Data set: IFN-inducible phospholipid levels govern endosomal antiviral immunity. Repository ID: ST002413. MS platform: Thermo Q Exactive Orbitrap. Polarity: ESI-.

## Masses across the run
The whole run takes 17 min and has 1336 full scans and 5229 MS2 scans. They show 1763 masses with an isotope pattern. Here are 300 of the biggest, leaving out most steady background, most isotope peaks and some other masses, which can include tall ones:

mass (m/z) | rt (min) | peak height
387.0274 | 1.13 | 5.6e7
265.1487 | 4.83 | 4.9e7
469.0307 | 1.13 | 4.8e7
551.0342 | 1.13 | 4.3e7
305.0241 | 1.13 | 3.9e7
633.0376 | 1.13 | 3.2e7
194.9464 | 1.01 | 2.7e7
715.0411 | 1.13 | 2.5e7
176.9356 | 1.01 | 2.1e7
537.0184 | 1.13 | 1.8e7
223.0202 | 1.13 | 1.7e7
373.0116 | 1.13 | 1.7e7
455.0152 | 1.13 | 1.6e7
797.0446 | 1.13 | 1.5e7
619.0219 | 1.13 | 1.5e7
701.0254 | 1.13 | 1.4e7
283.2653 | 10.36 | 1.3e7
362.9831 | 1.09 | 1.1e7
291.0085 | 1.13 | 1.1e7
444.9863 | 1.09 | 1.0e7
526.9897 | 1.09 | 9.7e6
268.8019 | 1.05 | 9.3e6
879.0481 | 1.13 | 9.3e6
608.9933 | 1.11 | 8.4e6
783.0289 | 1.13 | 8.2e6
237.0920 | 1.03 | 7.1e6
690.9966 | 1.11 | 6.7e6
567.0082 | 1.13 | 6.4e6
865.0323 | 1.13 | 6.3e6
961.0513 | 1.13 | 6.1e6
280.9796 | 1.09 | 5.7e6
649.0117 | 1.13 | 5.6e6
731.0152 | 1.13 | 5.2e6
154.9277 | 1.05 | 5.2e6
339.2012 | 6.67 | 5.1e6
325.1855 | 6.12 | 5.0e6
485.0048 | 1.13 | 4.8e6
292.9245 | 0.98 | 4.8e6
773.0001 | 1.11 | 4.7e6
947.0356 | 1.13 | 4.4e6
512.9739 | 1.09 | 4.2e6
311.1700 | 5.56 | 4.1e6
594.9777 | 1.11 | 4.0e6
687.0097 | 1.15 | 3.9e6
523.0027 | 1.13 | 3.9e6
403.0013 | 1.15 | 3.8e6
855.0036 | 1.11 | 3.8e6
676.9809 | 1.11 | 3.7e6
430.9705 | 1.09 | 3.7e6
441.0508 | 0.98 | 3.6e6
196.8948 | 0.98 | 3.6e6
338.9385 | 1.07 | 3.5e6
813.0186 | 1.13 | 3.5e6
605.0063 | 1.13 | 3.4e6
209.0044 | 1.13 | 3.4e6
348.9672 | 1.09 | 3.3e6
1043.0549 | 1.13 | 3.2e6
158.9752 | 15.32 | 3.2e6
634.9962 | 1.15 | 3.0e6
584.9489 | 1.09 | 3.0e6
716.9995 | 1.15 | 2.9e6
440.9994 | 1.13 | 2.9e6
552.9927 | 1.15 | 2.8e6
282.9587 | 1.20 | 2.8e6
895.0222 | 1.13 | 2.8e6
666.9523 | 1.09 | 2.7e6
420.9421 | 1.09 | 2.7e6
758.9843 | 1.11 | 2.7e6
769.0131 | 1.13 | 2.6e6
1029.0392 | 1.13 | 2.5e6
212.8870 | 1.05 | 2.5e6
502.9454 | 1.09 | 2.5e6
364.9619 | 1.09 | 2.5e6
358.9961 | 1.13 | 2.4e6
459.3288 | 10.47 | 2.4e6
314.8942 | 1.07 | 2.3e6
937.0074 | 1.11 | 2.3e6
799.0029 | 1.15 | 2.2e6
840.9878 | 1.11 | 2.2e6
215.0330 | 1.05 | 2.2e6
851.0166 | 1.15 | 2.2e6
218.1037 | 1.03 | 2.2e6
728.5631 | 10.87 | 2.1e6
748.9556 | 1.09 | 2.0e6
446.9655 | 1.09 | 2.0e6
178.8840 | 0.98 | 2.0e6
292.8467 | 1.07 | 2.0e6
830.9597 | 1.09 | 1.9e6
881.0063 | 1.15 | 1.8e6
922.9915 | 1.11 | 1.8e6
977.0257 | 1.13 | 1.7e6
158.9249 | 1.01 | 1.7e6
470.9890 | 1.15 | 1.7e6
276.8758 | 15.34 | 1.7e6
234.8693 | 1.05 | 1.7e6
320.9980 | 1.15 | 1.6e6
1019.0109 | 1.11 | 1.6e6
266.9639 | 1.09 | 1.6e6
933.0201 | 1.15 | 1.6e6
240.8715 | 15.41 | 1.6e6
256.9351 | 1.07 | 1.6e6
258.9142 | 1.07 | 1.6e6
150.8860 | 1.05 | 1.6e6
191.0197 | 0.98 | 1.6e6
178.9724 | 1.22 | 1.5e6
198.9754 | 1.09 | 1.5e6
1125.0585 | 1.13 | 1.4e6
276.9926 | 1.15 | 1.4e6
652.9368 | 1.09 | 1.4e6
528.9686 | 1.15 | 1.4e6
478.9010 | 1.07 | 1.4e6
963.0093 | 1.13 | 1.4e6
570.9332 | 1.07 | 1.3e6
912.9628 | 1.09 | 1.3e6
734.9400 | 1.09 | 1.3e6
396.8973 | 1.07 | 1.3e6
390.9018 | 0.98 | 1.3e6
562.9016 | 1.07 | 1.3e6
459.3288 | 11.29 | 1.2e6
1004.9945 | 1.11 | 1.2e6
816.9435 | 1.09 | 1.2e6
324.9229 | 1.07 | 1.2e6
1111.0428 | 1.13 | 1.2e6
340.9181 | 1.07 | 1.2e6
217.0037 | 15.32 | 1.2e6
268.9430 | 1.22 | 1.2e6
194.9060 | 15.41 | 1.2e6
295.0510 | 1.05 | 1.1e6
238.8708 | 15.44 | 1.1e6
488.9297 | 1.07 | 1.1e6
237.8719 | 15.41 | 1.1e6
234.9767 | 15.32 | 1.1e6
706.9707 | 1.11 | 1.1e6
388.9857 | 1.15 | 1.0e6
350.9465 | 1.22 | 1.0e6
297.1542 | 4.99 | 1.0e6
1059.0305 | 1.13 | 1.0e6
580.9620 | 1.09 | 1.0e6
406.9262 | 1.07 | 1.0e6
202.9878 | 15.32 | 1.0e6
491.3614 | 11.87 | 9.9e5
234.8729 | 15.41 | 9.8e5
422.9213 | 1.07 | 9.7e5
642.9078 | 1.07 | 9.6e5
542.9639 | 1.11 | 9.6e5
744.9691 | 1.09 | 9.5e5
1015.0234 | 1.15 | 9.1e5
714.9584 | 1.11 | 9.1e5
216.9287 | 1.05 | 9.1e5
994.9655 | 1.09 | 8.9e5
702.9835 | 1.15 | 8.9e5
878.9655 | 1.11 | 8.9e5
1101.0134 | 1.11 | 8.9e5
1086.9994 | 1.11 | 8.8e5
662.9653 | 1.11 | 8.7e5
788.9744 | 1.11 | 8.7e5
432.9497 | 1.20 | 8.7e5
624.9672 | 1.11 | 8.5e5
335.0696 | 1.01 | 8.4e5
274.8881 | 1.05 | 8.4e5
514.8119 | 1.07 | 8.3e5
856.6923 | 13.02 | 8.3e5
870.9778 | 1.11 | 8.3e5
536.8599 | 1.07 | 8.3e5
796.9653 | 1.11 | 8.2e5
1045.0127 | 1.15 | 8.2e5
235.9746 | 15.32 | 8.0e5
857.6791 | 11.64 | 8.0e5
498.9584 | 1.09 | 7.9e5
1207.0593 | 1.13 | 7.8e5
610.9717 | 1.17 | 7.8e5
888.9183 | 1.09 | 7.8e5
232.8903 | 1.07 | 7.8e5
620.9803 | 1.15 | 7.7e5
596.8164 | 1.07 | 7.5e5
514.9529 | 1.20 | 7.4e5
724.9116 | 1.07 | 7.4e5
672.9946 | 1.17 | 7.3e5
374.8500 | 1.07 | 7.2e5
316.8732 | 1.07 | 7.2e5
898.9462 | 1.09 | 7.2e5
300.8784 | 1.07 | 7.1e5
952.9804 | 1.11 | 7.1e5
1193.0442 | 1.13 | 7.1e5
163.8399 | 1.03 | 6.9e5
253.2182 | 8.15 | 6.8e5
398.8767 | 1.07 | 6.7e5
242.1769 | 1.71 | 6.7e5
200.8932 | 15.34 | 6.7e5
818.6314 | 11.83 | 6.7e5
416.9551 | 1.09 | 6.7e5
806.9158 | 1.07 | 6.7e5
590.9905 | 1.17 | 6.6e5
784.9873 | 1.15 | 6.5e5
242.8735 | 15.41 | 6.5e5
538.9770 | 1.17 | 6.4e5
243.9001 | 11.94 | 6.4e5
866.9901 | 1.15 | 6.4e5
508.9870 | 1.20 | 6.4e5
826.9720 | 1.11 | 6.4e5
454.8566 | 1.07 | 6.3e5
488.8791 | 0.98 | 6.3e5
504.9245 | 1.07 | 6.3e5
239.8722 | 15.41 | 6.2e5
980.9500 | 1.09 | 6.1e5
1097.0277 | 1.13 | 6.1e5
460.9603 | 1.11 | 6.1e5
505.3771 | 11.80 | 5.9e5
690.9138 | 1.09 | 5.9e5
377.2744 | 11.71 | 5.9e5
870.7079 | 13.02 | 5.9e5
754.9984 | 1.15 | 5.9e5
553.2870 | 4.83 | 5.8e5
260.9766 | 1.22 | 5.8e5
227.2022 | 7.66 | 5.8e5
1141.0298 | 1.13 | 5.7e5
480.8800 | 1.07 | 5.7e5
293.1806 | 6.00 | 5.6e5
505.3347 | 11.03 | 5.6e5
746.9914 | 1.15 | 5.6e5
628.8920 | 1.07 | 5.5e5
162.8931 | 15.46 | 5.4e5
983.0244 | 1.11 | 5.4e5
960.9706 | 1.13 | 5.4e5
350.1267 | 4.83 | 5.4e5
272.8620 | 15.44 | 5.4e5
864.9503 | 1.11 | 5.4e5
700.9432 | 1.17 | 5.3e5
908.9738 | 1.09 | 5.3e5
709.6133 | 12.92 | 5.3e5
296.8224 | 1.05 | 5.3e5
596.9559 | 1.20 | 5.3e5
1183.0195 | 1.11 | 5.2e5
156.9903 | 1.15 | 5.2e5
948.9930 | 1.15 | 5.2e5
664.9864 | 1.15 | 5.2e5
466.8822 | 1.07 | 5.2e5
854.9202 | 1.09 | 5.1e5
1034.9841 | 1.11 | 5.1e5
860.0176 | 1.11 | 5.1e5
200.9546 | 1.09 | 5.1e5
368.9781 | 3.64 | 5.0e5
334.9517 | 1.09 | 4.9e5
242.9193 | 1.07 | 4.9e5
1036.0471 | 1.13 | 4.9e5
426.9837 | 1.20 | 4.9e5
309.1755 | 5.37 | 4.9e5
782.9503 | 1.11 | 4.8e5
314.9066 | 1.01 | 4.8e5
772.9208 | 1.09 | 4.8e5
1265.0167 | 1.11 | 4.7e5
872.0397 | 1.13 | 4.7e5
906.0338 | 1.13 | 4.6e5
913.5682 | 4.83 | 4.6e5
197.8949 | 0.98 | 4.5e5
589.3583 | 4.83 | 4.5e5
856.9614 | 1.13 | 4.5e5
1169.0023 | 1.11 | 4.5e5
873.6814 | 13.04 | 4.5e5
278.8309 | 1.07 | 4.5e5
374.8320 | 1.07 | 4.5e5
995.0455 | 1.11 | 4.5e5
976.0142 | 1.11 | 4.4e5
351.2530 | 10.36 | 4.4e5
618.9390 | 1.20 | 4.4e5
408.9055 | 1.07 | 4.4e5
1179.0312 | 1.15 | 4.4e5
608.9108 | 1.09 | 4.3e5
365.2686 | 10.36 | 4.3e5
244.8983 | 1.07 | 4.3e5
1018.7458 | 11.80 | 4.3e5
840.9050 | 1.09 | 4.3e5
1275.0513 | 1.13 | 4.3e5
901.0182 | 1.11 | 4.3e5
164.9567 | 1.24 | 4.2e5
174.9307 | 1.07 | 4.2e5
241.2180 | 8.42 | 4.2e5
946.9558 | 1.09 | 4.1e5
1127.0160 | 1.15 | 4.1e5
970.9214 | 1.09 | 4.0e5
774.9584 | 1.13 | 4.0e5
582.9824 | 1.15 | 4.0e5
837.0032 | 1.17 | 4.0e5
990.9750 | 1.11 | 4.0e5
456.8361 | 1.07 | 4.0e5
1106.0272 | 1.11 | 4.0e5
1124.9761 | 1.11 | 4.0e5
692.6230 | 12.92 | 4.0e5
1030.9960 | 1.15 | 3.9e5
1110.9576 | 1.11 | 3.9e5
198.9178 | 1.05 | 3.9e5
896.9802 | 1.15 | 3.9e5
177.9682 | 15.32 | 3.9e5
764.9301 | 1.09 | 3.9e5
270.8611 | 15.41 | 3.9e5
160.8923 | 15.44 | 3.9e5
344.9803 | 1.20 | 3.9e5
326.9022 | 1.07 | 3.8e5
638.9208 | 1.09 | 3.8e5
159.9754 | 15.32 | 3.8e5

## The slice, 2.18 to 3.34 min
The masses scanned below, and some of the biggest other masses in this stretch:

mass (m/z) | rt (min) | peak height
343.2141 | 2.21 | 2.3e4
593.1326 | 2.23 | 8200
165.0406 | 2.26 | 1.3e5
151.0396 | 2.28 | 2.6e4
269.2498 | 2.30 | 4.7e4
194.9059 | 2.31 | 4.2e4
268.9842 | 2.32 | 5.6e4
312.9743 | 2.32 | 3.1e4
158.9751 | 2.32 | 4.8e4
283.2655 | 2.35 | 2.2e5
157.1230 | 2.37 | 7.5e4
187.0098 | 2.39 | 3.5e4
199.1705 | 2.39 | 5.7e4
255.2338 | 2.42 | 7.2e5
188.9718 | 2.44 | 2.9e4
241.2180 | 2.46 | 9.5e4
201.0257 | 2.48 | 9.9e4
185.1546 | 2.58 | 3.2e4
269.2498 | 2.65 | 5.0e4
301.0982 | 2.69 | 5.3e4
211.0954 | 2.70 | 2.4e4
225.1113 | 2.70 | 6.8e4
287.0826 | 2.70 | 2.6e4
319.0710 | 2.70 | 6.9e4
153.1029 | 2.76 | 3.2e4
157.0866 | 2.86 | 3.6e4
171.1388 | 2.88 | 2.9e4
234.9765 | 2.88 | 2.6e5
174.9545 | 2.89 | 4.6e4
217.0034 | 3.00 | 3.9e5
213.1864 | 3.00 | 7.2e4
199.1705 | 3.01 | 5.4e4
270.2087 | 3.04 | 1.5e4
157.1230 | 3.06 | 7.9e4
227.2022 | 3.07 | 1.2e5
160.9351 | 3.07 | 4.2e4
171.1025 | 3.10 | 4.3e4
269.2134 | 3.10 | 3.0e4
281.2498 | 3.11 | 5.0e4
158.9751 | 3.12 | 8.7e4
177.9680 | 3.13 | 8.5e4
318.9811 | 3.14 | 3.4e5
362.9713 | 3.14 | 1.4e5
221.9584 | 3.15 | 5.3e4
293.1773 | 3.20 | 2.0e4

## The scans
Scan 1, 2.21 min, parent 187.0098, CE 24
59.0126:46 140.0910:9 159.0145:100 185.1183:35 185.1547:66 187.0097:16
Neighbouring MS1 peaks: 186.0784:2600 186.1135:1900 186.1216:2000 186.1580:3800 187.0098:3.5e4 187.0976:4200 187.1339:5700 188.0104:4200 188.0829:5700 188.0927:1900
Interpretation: Losses from the precursor: CO to 159.0145. No formula scored well. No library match.

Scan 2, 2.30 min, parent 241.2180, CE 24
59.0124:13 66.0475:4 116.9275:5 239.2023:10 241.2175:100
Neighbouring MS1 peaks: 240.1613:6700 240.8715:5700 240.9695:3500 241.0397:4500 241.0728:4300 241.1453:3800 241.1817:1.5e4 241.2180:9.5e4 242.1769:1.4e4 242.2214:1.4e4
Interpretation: Tentative composition C15H29O2-.

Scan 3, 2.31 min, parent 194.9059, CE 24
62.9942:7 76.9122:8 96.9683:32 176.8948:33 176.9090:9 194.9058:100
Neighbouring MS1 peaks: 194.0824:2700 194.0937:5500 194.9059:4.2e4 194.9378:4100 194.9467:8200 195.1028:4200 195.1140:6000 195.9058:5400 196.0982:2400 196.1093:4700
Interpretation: Likely inorganic or metal-containing ion.

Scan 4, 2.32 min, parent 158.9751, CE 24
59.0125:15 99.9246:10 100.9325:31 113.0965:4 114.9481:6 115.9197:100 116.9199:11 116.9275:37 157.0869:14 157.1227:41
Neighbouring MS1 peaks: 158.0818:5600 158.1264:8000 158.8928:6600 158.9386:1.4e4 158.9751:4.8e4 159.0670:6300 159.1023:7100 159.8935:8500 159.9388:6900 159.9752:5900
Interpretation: Likely inorganic or metal-containing ion.

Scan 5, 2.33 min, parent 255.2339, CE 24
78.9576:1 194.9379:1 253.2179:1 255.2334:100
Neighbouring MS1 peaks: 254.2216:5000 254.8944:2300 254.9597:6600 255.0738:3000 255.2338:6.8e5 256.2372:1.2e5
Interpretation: C16H31O2-; most likely C16H32O2 as [M-H]-. No structure assigned.

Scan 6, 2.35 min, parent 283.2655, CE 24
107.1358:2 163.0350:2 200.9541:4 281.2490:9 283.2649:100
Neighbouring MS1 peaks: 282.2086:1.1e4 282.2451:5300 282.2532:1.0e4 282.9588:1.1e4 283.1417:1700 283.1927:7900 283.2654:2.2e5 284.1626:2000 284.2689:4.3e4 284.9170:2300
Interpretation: Tentative composition C18H35O2-.

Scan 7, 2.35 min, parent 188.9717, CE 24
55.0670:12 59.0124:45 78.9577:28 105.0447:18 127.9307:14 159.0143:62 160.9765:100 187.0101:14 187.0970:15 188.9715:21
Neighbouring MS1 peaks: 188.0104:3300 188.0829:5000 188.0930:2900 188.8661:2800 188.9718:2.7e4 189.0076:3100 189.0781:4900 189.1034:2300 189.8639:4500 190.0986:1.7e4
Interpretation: Losses from the precursor: CO to 160.9765. No formula scored well. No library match.

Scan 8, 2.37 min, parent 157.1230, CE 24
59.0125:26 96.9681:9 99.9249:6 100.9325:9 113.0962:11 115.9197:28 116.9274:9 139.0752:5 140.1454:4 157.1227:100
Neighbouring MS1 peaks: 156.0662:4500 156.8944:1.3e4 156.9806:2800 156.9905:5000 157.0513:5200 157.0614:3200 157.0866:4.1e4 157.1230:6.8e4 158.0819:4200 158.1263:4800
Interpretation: No formula scored well. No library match. The spectrum may be mixed.

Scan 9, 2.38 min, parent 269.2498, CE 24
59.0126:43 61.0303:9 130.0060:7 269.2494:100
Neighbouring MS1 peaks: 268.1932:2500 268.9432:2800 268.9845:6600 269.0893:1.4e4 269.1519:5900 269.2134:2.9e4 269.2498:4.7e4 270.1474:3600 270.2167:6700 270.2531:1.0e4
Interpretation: Tentative composition C17H33O2-. A better scan would help confirm this. The spectrum may be mixed.
Peak formulas, by exact mass: 59.0126 = C2H3O2-; 61.0303 = C2H5O2-; 269.2494 = precursor

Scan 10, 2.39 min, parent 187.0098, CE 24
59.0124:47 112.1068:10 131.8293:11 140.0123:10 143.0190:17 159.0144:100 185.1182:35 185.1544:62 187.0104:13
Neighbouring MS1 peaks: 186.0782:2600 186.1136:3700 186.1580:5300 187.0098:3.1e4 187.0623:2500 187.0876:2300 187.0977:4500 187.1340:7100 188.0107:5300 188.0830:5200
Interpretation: Losses from the precursor: CO to 159.0144, CO2 to 143.0190. No formula scored well. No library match.

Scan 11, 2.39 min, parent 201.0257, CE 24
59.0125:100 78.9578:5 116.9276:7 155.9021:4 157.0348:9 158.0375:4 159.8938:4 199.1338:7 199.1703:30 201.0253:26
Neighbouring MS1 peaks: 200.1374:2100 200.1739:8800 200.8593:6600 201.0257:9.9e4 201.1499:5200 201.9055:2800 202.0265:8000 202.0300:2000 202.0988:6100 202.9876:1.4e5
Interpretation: Ranked ion formulas (unconfirmed): C5H5N4O5- 0.11. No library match.

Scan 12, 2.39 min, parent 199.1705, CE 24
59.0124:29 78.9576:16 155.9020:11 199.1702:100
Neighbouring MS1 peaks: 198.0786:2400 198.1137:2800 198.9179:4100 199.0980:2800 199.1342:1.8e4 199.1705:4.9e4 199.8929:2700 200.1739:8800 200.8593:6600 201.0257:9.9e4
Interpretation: Tentative composition C12H23O2-.

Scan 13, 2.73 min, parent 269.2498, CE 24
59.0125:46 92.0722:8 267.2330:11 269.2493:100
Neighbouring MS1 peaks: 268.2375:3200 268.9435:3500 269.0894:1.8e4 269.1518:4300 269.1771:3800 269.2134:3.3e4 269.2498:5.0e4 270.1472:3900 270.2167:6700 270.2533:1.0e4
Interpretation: C17H33O2-; most likely C17H34O2 as [M-H]-. No structure assigned.
Peak formulas, by exact mass: 59.0125 = C2H3O2-; 269.2493 = precursor

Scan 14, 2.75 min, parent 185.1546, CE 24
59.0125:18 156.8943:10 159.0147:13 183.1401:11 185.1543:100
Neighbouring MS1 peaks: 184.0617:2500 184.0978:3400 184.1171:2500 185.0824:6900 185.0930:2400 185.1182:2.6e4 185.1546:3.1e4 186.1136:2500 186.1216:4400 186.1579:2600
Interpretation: C11H21O2-; most likely C11H22O2 as [M-H]-. No structure assigned. The spectrum may be mixed.

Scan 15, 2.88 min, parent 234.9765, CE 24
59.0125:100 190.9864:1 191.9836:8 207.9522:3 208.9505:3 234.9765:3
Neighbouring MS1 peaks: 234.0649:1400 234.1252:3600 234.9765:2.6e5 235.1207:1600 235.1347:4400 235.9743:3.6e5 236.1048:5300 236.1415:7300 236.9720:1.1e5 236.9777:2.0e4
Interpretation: Ranked ion formulas (unconfirmed): C6H4ClN2O6- 0.48. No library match.

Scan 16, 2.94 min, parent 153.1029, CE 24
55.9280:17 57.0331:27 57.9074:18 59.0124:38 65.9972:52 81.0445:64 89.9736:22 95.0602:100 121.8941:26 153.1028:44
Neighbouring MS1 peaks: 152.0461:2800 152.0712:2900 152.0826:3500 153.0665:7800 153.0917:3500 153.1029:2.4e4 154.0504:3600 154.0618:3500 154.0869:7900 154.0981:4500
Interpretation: Ranked ion formulas (unconfirmed): C8H13N2O- 0.59. If right, neutral C8H14N2O, [M-H]-. Under C8H13N2O-: fragments: 95.0602 C5H7N2-, 81.0445 C4H5N2-, 65.9972 C3NO-. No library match.

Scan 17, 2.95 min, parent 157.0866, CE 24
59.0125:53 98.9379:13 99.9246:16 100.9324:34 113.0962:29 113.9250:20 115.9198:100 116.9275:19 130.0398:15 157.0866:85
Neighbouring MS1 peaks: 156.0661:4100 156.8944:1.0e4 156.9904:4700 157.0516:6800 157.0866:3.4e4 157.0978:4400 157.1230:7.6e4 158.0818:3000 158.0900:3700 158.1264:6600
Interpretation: No formula scored well. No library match. The spectrum may be mixed.

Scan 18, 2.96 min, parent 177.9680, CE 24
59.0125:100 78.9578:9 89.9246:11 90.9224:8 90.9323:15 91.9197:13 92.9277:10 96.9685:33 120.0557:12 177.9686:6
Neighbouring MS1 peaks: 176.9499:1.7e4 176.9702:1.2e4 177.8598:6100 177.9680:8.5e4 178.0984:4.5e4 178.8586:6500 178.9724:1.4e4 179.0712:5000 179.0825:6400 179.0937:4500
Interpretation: Likely inorganic or metal-containing ion.

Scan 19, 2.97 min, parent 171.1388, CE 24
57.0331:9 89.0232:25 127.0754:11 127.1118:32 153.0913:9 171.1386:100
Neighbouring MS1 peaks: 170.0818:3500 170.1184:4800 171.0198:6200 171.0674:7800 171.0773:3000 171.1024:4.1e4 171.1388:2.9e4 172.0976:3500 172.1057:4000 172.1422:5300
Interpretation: C10H19O2-; most likely C10H20O2 as [M-H]-. No structure assigned. A better scan would help confirm this. The spectrum may be mixed.
Peak formulas, by exact mass: 127.0754 = C7H11O2- (C3H8 lost); 127.1118 = C8H15O- (C2H4O lost); 171.1386 = precursor

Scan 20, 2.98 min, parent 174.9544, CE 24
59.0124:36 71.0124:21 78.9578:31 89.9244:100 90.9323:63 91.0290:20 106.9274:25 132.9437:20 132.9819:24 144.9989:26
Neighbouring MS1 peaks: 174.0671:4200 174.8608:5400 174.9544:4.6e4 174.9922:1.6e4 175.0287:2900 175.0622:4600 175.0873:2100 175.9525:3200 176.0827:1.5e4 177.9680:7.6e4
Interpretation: Likely inorganic or metal-containing ion.

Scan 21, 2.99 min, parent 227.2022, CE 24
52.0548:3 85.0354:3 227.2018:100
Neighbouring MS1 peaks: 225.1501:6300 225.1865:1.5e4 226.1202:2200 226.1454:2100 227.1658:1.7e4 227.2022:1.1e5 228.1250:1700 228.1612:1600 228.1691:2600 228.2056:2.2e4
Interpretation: Tentative composition C14H27O2-. A better scan would help confirm this.

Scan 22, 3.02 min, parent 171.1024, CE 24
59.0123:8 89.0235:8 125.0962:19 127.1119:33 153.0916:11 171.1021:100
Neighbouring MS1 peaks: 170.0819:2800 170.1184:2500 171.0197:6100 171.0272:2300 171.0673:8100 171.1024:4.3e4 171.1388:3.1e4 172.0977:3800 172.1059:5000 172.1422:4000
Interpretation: Ion formula C9H15O3-; adduct and structure open.
Peak formulas, by exact mass: 89.0235 = C3H5O3- (C6H10 lost); 125.0962 = C8H13O- (CH2O2 lost); 127.1119 = C8H15O- (CO2 lost); 153.0916 = C9H13O2- (H2O lost); 171.1021 = precursor

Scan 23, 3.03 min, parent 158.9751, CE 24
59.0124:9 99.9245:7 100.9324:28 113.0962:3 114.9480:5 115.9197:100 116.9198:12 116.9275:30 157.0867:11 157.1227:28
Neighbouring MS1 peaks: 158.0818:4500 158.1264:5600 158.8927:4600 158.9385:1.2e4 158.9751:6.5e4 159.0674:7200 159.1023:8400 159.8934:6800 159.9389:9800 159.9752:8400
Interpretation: Likely inorganic or metal-containing ion.

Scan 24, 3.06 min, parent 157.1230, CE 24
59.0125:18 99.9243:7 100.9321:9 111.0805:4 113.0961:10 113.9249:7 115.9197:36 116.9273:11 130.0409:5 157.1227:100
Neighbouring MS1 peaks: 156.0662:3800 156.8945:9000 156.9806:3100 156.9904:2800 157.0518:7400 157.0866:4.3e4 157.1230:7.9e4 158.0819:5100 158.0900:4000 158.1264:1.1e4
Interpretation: No formula scored well. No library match. The spectrum may be mixed.

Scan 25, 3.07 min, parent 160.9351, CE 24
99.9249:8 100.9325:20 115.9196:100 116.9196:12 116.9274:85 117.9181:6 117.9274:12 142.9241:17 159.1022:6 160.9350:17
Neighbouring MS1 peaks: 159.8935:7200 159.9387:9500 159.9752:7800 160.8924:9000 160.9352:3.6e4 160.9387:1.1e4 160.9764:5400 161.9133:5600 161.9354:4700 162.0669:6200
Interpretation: Likely inorganic or metal-containing ion. The spectrum may be mixed.

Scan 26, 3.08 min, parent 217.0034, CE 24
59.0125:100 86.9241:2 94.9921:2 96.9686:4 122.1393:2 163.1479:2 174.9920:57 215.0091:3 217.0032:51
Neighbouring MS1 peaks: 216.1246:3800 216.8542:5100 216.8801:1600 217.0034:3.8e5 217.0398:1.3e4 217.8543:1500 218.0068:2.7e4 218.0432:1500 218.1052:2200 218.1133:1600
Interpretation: Losses from the precursor: C2H2O to 174.9920. Ranked ion formulas (unconfirmed): C4H11O6P2- 0.75. If right, neutral C4H12O6P2, [M-H]-. Under C4H11O6P2-: assigned product ions: 174.9920 C2H9O5P2-, 59.0125 C2H3O2-. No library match.

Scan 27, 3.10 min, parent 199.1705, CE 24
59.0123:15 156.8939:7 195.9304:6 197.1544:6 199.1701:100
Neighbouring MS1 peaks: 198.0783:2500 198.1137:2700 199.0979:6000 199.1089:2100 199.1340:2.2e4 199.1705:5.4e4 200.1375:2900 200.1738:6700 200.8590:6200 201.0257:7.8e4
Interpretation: Ion formula C12H23O2-; adduct and structure open.

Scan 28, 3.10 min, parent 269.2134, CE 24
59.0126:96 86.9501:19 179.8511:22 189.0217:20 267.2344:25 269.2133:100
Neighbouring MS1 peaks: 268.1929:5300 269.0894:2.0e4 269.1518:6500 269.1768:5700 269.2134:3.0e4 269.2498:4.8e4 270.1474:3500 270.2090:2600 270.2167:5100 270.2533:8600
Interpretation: Tentative composition C16H29O3-. A better scan would help confirm this. The spectrum may be mixed.
Peak formulas, by exact mass: 59.0126 = C2H3O2-; 269.2133 = precursor

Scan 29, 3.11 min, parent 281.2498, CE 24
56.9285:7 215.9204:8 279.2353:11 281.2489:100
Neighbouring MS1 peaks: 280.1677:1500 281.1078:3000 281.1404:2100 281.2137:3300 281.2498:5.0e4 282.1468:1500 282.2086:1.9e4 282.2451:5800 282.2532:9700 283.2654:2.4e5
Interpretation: Ion formula C18H33O2-; adduct and structure open. A better scan would help confirm this.

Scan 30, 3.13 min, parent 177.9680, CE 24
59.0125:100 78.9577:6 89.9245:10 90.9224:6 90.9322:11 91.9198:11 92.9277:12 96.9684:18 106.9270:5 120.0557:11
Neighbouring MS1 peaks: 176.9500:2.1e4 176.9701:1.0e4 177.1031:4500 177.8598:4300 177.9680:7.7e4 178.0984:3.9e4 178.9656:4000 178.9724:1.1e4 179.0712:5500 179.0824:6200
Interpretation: Likely inorganic or metal-containing ion.

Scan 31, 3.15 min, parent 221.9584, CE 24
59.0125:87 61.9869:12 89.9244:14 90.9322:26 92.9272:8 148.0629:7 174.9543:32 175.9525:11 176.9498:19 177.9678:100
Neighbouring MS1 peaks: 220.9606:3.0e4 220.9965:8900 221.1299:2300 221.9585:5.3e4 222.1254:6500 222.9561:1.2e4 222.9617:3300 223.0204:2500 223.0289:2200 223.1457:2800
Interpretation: Likely inorganic or metal-containing ion.

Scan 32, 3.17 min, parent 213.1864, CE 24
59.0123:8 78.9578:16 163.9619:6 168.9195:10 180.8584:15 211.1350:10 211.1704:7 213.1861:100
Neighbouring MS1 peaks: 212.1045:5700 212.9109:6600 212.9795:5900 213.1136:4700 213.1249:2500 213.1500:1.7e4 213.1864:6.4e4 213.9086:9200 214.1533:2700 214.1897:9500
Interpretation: Tentative composition C13H25O2-. A better scan would help confirm this.

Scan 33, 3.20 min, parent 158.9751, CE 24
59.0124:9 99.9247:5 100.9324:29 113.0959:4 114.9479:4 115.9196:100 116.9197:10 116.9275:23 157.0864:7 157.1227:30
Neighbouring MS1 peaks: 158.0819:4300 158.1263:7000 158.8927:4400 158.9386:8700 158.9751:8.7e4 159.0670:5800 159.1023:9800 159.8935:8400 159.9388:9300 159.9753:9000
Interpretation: Likely inorganic or metal-containing ion.

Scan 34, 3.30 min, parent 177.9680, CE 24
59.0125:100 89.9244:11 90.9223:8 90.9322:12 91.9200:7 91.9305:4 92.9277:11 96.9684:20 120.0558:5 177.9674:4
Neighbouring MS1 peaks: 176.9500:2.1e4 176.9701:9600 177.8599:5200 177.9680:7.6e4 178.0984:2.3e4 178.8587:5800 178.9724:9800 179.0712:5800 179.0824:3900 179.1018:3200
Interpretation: Likely inorganic or metal-containing ion.

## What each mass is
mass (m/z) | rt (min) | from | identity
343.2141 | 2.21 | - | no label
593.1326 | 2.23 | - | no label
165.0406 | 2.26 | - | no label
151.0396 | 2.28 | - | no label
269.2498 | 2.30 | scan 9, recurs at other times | tentatively C17H33O2- (the spectrum may be mixed) (perhaps background, or a peak's tail)
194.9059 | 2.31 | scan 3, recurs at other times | probably an inorganic or metal-containing ion (perhaps background, or a peak's tail)
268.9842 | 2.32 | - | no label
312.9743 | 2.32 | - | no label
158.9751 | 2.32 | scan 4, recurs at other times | probably an inorganic or metal-containing ion (perhaps background, or a peak's tail)
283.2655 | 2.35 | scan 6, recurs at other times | tentatively C18H35O2- (perhaps background, or a peak's tail)
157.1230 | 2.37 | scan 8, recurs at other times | no label (perhaps background, or a peak's tail)
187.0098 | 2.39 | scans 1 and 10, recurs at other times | no label (perhaps background, or a peak's tail)
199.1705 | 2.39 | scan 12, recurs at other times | tentatively C12H23O2- (perhaps background, or a peak's tail)
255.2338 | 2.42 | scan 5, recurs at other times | probably C16H32O2 [M-H]- (perhaps background, or a peak's tail)
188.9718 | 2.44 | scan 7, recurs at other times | no label (perhaps background, or a peak's tail)
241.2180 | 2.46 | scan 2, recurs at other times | tentatively C15H29O2- (perhaps background, or a peak's tail)
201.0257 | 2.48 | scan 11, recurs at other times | no label (perhaps background, or a peak's tail)
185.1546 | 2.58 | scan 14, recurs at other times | probably C11H22O2 [M-H]- (the spectrum may be mixed) (perhaps background, or a peak's tail)
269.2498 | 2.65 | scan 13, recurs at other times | probably C17H34O2 [M-H]- (perhaps background, or a peak's tail)
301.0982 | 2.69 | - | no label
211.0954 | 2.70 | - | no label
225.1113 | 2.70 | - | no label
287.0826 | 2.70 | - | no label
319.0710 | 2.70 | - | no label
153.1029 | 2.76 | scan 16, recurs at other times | no label (perhaps background, or a peak's tail)
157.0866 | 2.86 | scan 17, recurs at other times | no label (perhaps background, or a peak's tail)
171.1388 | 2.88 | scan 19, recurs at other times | probably C10H20O2 [M-H]- (the spectrum may be mixed) (perhaps background, or a peak's tail)
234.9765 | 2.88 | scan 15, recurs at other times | no label (perhaps background, or a peak's tail)
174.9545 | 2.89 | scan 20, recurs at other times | probably an inorganic or metal-containing ion (perhaps background, or a peak's tail)
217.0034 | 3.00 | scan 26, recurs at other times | no label (perhaps background, or a peak's tail)
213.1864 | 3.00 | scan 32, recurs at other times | tentatively C13H25O2- (perhaps background, or a peak's tail)
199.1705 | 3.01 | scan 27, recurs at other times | probably C12H23O2- (perhaps background, or a peak's tail)
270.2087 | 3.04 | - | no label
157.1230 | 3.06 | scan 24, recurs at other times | no label (perhaps background, or a peak's tail)
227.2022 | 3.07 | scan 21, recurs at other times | tentatively C14H27O2- (perhaps background, or a peak's tail)
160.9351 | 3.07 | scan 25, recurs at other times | probably an inorganic or metal-containing ion (perhaps background, or a peak's tail)
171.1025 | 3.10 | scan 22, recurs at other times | C9H15O3- (perhaps background, or a peak's tail)
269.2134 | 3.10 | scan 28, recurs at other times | tentatively C16H29O3- (the spectrum may be mixed) (perhaps background, or a peak's tail)
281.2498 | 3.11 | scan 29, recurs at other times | probably C18H33O2- (perhaps background, or a peak's tail)
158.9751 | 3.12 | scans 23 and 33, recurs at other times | probably an inorganic or metal-containing ion (perhaps background, or a peak's tail)
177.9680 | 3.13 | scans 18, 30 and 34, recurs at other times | probably an inorganic or metal-containing ion (perhaps background, or a peak's tail)
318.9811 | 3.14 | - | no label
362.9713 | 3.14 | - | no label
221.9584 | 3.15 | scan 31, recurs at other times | probably an inorganic or metal-containing ion (perhaps background, or a peak's tail)
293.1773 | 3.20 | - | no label